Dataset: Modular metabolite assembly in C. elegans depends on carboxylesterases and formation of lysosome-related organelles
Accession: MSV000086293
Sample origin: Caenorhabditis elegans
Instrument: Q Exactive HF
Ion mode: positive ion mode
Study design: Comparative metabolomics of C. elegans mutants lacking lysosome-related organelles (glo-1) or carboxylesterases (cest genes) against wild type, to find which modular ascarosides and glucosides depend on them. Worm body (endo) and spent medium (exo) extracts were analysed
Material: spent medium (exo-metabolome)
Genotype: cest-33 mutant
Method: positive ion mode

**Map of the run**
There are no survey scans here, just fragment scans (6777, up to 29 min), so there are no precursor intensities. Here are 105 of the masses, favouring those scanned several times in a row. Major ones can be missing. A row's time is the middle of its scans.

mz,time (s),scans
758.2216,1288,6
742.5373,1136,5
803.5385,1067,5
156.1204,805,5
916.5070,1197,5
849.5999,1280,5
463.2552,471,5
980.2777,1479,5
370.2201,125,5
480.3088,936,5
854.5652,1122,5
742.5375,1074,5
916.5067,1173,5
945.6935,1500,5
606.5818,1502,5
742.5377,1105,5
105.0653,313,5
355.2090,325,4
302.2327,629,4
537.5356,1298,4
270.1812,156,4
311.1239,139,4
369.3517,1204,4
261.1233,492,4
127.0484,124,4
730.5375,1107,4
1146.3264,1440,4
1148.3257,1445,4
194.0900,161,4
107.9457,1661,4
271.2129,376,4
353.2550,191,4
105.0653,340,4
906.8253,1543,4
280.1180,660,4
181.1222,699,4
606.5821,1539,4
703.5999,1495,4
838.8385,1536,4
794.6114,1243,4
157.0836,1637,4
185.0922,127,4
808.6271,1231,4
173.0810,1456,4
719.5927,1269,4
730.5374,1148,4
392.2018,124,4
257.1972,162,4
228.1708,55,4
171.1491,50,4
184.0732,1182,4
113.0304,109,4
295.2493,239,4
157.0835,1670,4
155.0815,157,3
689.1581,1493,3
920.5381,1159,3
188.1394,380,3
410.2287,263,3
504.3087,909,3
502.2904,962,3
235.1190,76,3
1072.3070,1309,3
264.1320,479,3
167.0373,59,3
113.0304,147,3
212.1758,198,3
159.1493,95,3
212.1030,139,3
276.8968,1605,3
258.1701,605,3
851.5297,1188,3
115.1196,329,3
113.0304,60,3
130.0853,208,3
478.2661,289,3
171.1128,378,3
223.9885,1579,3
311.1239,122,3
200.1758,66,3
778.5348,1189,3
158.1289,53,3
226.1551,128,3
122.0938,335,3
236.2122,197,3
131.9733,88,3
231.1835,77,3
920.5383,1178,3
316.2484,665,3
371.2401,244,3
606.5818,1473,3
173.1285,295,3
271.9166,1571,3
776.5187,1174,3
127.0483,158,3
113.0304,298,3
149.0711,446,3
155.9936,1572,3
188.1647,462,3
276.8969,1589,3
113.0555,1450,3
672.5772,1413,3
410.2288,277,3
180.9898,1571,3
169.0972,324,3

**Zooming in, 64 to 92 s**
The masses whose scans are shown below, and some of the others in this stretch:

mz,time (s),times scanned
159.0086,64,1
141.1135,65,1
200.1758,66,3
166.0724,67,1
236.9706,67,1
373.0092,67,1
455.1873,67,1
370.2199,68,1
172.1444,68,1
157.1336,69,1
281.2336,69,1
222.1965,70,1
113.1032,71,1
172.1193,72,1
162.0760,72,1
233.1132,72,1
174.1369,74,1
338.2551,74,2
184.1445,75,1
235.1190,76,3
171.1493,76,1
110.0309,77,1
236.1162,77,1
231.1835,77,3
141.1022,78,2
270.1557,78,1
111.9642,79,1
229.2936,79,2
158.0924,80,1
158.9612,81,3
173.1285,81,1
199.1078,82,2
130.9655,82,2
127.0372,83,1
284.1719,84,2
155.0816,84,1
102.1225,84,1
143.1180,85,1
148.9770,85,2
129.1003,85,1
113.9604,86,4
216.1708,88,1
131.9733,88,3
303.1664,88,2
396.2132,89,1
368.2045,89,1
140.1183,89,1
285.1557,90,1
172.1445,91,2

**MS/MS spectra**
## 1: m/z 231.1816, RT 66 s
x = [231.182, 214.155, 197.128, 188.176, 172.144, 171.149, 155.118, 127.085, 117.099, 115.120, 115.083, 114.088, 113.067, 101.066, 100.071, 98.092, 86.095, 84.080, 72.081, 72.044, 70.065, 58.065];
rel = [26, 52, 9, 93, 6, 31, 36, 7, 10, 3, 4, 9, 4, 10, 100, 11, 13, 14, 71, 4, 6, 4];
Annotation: C10H23N4O2+; most likely C10H22N4O2 as [M+H]+. No structure assigned. Likely class: Carboximidic acids and derivatives.
Annotated peaks: 231.182 = C10H23N4O2+ (precursor); 214.155 = C10H20N3O2+ loss of NH3; 188.176 = C9H22N3O+ loss of HNCO; 172.144 = C8H18N3O+ loss of C2H5NO; 171.149 = C9H19N2O+ loss of CH4N2O; 155.118 = C8H15N2O+ loss of C2H8N2O; 86.095 = C5H12N+ loss of C5H11N3O2; 84.080 = C5H10N+ loss of C5H13N3O2; 72.081 = C4H10N+ loss of C6H13N3O2; 70.065 = C4H8N+ loss of C6H15N3O2
Candidates for C10H22N4O2 [M+H]+, with the chance of each: 0.09 CC(=O)NCCCCNCCCNC(N)=O (in silico); 0.05 CC(=O)NCCCNCCCCNC(N)=O (in silico); 0.86 something else

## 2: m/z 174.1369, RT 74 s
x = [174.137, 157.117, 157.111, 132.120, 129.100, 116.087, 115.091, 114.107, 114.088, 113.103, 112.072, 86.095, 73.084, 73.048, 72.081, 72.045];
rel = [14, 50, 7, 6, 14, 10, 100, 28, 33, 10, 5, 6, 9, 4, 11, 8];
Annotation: Not annotated.

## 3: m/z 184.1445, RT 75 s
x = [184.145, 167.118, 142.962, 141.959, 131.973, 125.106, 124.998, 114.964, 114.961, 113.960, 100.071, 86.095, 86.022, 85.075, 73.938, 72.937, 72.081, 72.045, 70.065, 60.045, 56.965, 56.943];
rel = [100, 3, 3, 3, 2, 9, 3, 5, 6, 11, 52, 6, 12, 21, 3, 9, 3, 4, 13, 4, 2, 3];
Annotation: Tentative composition C9H18N3O+. The call may need more than this one scan.

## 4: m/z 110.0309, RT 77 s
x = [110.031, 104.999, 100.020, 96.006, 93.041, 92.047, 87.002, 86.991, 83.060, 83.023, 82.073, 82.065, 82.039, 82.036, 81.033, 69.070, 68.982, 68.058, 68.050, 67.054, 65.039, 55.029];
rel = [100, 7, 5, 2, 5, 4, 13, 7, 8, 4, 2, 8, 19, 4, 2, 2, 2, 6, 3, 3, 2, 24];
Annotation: Mass differences fit CO to 82.036.

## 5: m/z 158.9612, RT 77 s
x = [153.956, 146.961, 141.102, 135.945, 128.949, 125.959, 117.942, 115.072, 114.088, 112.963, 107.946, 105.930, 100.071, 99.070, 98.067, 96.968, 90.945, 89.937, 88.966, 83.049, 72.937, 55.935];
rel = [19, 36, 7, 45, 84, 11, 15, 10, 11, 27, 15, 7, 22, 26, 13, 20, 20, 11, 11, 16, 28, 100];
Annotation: Likely inorganic or metal-containing ion.

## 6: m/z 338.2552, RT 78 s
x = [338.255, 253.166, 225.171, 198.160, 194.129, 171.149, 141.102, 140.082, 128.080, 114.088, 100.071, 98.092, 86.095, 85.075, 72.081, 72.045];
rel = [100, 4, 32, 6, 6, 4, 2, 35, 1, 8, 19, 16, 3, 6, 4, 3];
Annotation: By mass alone: 72.081 C4H10N+, 72.045 C3H6NO+.

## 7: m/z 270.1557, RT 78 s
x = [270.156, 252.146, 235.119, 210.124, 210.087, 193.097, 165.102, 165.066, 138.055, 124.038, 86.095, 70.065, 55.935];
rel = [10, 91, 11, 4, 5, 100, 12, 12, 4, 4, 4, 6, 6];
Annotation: C11H20N5O3+; most likely C11H19N5O3 as [M+H]+. No structure assigned.
Annotated peaks: 270.156 = C11H20N5O3+ (precursor); 252.146 = C11H18N5O2+ loss of H2O; 235.119 = C11H15N4O2+ loss of H2O + NH3; 210.124 = C10H16N3O2+ loss of CH4N2O; 210.087 = C9H12N3O3+ loss of C2H8N2; 193.097 = C10H13N2O2+ loss of CH7N3O; 165.102 = C9H13N2O+ loss of C2H7N3O2; 165.066 = C8H9N2O2+ loss of C3H11N3O; 70.065 = C4H8N+
Candidates for C11H19N5O3 [M+H]+, with the chance of each: 0.16 N=C(N)NCCCC1NC(=O)C2(O)CCCN2C1=O (in silico); 0.03 N=C(N)NCCCC1(O)NC(=O)C2CCCN2C1=O (in silico); 0.81 something else

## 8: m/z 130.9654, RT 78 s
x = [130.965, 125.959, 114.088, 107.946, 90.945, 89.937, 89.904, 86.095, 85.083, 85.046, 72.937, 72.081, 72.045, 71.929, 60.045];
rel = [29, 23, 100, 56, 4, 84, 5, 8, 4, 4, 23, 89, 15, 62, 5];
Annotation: Likely inorganic or metal-containing ion.

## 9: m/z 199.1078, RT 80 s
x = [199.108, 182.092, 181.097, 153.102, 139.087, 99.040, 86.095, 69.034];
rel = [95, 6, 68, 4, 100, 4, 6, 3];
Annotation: Ion formula C9H15N2O3+; adduct and structure open.
Annotated peaks: 199.108 = C9H15N2O3+ (precursor); 181.097 = C9H13N2O2+ loss of H2O; 139.087 = C7H11N2O+ loss of C2H4O2; 86.095 = C5H12N+ loss of C4H3NO3

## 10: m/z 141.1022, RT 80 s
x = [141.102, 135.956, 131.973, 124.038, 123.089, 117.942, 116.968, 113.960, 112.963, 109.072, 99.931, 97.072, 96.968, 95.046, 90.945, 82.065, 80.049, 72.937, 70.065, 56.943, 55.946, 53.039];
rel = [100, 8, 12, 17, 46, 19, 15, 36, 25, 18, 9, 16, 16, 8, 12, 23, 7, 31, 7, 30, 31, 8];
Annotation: Tentative composition C7H13N2O+. Some main peaks are unassigned, so the spectrum may be mixed.

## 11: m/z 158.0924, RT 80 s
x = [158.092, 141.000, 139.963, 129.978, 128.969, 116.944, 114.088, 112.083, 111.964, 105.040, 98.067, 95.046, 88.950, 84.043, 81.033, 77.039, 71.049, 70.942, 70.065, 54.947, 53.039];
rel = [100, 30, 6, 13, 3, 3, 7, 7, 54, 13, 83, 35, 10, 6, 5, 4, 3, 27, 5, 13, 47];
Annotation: Tentative composition C6H12N3O2+. A better scan would help confirm this. Some main peaks are unassigned, so the spectrum may be mixed.

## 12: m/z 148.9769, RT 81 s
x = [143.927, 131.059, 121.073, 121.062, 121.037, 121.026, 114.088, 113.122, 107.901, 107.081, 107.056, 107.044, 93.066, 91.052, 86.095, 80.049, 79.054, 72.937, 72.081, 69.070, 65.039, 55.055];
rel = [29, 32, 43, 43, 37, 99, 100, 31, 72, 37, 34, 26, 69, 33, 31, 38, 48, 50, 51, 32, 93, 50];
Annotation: Not annotated.

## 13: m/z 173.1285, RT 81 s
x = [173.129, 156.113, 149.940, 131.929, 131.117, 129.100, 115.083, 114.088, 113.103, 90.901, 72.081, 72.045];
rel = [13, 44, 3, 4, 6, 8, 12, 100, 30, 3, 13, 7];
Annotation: Ion formula C8H17N2O2+; adduct and structure open. A better scan would help confirm this. Some main peaks are unassigned, so the spectrum may be mixed.

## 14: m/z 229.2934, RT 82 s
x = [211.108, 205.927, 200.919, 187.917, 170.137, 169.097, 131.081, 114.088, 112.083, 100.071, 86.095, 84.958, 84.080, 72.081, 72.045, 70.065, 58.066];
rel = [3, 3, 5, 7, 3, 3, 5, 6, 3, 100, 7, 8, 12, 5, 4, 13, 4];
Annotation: Unassigned.

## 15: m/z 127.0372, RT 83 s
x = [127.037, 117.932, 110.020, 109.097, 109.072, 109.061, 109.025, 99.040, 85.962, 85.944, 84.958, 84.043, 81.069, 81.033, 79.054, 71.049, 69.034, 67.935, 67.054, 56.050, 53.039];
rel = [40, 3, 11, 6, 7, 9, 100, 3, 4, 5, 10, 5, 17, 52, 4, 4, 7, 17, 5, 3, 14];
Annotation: By mass alone: 81.033 C5H5O+.

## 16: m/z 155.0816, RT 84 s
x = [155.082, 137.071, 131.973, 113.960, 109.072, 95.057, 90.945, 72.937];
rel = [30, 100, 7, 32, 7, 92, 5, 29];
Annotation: Ion formula C7H11N2O2+; adduct and structure open. A better scan would help confirm this. Some main peaks are unassigned, so the spectrum may be mixed.

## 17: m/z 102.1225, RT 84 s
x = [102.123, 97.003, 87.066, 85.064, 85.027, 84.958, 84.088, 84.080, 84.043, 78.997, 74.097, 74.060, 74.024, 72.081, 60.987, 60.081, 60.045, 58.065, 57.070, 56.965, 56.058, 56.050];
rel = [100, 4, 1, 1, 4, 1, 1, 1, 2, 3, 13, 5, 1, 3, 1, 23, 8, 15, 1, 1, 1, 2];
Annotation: No annotation.

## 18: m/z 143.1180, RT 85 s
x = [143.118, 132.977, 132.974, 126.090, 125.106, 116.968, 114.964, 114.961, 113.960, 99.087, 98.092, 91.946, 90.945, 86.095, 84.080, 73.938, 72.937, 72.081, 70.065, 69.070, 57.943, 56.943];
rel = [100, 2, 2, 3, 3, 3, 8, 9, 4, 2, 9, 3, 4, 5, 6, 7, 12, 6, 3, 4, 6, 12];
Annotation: C7H15N2O+; most likely C7H14N2O as [M+H]+. No structure assigned.

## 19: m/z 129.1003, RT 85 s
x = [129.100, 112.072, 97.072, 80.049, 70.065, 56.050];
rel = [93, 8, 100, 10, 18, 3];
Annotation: Unknown.

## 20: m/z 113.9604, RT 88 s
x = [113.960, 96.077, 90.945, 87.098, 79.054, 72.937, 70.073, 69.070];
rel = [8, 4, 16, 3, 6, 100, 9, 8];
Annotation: Likely inorganic or metal-containing ion.

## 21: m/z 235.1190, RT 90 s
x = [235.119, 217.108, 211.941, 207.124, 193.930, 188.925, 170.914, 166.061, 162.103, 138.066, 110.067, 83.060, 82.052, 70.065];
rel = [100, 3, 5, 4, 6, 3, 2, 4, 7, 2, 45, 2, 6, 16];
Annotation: Level 2: Cyclo(his-pro) | C11H14N4O2 | [M+H]+ | C1CCC2C(=O)NC(Cc3cnc[nH]3)C(=O)N12. Compound class: Organic acids and derivatives > Carboxylic acids and derivatives.
Annotated peaks: 235.119 = C11H15N4O2+ (precursor); 217.108 = C11H13N4O+ loss of H2O; 207.124 = C10H15N4O+ loss of CO; 166.061 = C7H8N3O2+ loss of C4H7N; 162.103 = C9H12N3+ loss of C2H3NO2; 138.066 = C6H8N3O+ loss of C5H7NO; 83.060 = C4H7N2+ loss of C7H8N2O2; 70.065 = C4H8N+ loss of C7H7N3O2

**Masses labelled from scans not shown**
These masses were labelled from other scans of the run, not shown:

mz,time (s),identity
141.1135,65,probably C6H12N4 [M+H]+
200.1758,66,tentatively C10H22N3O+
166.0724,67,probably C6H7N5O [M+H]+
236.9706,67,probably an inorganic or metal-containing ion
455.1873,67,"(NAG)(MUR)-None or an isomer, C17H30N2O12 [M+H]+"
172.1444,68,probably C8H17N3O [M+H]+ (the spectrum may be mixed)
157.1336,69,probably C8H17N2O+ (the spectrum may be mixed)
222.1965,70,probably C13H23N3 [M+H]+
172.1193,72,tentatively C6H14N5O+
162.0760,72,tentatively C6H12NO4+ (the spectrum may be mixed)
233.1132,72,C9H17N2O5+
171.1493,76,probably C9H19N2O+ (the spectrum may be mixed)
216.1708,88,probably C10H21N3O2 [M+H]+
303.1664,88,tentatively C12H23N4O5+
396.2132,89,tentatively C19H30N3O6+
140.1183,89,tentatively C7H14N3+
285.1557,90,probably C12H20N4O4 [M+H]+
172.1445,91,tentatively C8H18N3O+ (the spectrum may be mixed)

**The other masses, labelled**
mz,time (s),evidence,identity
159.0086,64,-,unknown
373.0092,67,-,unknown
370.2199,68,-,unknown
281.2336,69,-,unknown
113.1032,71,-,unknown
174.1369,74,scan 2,unknown
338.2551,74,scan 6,unknown
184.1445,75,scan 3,tentatively C9H18N3O+
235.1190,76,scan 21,"putatively Cyclo(his-pro), C11H14N4O2 [M+H]+"
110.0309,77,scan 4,unknown
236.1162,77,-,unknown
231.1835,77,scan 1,probably C10H22N4O2 [M+H]+
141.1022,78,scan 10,tentatively C7H13N2O+ (the spectrum may be mixed)
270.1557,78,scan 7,probably C11H19N5O3 [M+H]+
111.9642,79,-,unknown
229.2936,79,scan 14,unknown
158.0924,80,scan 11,tentatively C6H12N3O2+ (the spectrum may be mixed)
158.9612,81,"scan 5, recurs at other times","probably an inorganic or metal-containing ion (perhaps background, or a peak's tail)"
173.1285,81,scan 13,probably C8H17N2O2+ (the spectrum may be mixed)
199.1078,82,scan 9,C9H15N2O3+
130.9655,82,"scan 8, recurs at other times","probably an inorganic or metal-containing ion (perhaps background, or a peak's tail)"
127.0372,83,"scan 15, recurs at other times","unknown (perhaps background, or a peak's tail)"
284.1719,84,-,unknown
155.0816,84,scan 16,probably C7H11N2O2+ (the spectrum may be mixed)
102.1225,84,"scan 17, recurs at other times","unknown (perhaps background, or a peak's tail)"
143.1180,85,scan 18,probably C7H14N2O [M+H]+
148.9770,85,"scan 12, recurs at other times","unknown (perhaps background, or a peak's tail)"
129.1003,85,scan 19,unknown
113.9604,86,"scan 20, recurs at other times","probably an inorganic or metal-containing ion (perhaps background, or a peak's tail)"
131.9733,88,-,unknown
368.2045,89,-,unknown